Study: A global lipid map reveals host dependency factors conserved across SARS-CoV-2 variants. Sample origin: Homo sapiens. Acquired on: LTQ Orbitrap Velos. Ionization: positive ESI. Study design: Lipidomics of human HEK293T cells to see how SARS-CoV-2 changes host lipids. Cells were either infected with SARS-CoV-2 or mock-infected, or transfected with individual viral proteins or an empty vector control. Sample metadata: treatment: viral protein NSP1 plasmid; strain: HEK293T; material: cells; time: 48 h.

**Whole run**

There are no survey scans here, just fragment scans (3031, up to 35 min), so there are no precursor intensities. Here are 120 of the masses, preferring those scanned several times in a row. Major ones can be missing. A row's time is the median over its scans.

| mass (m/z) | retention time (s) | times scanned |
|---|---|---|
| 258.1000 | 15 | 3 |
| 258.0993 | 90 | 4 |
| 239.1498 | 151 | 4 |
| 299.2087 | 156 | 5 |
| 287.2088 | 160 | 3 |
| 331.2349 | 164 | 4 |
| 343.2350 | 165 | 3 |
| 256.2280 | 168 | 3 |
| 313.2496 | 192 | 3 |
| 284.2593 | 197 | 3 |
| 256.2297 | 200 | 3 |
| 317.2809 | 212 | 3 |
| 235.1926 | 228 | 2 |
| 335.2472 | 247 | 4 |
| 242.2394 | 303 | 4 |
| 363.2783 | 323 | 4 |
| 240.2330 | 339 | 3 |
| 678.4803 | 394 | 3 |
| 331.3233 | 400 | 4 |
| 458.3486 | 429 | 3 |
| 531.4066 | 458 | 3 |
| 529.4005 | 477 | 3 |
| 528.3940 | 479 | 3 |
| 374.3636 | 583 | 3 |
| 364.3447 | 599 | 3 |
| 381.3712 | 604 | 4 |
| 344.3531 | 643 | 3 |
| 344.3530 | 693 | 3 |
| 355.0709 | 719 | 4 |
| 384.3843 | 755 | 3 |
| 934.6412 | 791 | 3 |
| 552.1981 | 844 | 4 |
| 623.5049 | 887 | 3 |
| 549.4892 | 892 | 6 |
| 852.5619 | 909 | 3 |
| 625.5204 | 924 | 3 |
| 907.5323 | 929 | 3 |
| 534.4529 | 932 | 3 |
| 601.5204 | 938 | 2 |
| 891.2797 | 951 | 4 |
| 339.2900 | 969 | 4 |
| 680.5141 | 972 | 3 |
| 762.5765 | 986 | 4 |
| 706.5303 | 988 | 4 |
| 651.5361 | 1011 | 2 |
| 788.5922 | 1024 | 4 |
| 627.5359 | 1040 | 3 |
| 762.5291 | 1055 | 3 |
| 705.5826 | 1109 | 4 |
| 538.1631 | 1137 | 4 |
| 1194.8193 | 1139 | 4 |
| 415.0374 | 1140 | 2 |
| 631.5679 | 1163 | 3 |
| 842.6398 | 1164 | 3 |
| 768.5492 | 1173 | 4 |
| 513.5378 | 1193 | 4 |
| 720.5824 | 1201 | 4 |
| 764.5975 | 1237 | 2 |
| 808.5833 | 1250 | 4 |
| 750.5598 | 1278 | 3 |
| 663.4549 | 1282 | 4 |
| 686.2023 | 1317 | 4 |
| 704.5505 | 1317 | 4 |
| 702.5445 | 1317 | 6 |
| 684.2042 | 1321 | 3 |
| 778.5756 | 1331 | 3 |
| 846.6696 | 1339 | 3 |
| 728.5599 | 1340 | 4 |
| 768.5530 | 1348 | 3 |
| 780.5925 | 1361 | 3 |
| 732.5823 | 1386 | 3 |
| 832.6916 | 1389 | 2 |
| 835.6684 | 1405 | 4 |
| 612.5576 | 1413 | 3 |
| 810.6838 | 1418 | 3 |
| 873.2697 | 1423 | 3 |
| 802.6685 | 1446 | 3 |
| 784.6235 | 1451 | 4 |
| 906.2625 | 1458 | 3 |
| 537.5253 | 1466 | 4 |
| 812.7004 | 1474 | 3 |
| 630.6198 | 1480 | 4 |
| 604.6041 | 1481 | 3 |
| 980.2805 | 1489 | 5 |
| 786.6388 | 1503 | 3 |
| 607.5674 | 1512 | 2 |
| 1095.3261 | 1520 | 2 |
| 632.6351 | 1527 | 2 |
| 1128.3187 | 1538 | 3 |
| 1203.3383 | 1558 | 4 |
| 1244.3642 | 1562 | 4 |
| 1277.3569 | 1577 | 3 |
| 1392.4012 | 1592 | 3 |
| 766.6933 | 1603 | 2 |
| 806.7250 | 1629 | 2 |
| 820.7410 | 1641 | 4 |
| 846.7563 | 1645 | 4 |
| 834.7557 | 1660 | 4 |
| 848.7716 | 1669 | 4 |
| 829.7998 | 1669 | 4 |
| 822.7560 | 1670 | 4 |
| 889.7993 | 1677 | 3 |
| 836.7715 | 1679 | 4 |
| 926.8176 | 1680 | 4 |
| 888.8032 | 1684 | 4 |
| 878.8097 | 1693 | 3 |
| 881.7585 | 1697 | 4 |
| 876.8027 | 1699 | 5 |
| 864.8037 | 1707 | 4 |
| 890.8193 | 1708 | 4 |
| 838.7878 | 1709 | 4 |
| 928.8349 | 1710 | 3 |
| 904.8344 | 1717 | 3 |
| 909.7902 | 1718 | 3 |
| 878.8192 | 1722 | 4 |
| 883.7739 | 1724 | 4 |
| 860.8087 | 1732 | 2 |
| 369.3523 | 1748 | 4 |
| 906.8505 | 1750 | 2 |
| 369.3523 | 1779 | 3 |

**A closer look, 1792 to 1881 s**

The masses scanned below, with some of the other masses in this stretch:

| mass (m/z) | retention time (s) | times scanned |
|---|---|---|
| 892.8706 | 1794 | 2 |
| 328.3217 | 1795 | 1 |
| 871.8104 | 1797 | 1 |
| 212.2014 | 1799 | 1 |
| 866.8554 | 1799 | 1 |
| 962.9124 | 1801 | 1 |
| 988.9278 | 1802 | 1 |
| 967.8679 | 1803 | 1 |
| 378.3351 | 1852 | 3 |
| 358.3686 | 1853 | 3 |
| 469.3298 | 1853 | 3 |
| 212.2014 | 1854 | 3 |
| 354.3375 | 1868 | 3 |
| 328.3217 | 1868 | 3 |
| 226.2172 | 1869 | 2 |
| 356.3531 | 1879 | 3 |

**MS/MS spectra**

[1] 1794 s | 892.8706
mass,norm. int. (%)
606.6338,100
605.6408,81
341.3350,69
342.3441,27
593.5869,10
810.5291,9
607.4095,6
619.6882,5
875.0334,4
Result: Ion formula probably C57H114NO5+. A better scan would help confirm this.

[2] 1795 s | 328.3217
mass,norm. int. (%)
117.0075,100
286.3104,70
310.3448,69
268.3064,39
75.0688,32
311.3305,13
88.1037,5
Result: Composition C20H42NO2+; not identified further. A better scan would help confirm this. Much of the strong signal is not assigned to this ion.

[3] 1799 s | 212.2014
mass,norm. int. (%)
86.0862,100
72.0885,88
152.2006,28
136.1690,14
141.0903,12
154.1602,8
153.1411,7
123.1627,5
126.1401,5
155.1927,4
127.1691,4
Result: Ion formula probably C13H26NO+. A better scan would help confirm this. Much of the strong signal is not assigned to this ion.

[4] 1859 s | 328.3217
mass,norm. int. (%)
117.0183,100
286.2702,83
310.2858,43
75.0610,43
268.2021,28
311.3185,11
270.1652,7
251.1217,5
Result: Composition C20H42NO2+; not identified further. Much of the strong signal is not assigned to this ion.

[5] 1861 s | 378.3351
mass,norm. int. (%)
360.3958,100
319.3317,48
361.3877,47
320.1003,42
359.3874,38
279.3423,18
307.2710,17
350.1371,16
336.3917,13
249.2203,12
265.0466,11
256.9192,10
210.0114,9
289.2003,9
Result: Composition C22H45NNaO2+; not identified further. Another ion of the same compound would help confirm this. Much of the strong signal is not assigned to this ion.

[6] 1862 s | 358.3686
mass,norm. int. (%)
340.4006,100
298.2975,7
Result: Composition C22H48NO2+; not identified further.

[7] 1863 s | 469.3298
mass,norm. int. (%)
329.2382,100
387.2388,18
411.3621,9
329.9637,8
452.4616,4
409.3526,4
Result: Ion formula probably C28H46NaO4+. A better scan would help confirm this. Much of the strong signal is not assigned to this ion.

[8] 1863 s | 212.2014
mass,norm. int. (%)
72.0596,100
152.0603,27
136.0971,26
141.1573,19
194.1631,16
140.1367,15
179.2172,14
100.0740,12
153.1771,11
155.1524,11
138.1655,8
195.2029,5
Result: Ion formula probably C13H26NO+. Much of the strong signal is not assigned to this ion.

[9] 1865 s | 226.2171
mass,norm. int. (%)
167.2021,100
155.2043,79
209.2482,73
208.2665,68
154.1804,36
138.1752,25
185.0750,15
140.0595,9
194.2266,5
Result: Ion formula probably C14H28NO+. A better scan would help confirm this. Much of the strong signal is not assigned to this ion.

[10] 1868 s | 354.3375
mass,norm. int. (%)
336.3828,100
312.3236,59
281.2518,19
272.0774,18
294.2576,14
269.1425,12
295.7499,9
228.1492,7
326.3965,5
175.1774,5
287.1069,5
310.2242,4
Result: Ion formula probably C22H44NO2+. Much of the strong signal is not assigned to this ion.

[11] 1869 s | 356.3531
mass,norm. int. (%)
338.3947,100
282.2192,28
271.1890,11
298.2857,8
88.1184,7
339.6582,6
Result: Composition C22H46NO2+; not identified further. Much of the strong signal is not assigned to this ion.

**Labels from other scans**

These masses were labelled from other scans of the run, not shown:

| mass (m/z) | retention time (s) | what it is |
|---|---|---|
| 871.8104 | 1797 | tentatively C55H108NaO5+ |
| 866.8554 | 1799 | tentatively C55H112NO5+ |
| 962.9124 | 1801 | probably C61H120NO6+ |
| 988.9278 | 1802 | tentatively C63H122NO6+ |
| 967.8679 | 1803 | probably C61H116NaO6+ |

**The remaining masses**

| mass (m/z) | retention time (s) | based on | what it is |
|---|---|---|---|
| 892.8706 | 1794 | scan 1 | tentatively C57H114NO5+ |
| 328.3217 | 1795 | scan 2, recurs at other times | probably C20H42NO2+ (the spectrum may be mixed) (perhaps background, or a peak's tail) |
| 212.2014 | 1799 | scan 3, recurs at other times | tentatively C13H26NO+ (the spectrum may be mixed) (perhaps background, or a peak's tail) |
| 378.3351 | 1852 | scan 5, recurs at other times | probably C22H45NNaO2+ (the spectrum may be mixed) (perhaps background, or a peak's tail) |
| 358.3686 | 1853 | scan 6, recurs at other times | probably C22H48NO2+ (perhaps background, or a peak's tail) |
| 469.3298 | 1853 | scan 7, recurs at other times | tentatively C28H46NaO4+ (the spectrum may be mixed) (perhaps background, or a peak's tail) |
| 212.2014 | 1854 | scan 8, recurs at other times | tentatively C13H26NO+ (the spectrum may be mixed) (perhaps background, or a peak's tail) |
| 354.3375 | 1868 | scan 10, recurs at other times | tentatively C22H44NO2+ (the spectrum may be mixed) (perhaps background, or a peak's tail) |
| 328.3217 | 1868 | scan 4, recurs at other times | probably C20H42NO2+ (the spectrum may be mixed) (perhaps background, or a peak's tail) |
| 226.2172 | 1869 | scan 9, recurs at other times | tentatively C14H28NO+ (the spectrum may be mixed) (perhaps background, or a peak's tail) |
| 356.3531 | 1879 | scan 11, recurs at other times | probably C22H46NO2+ (the spectrum may be mixed) (perhaps background, or a peak's tail) |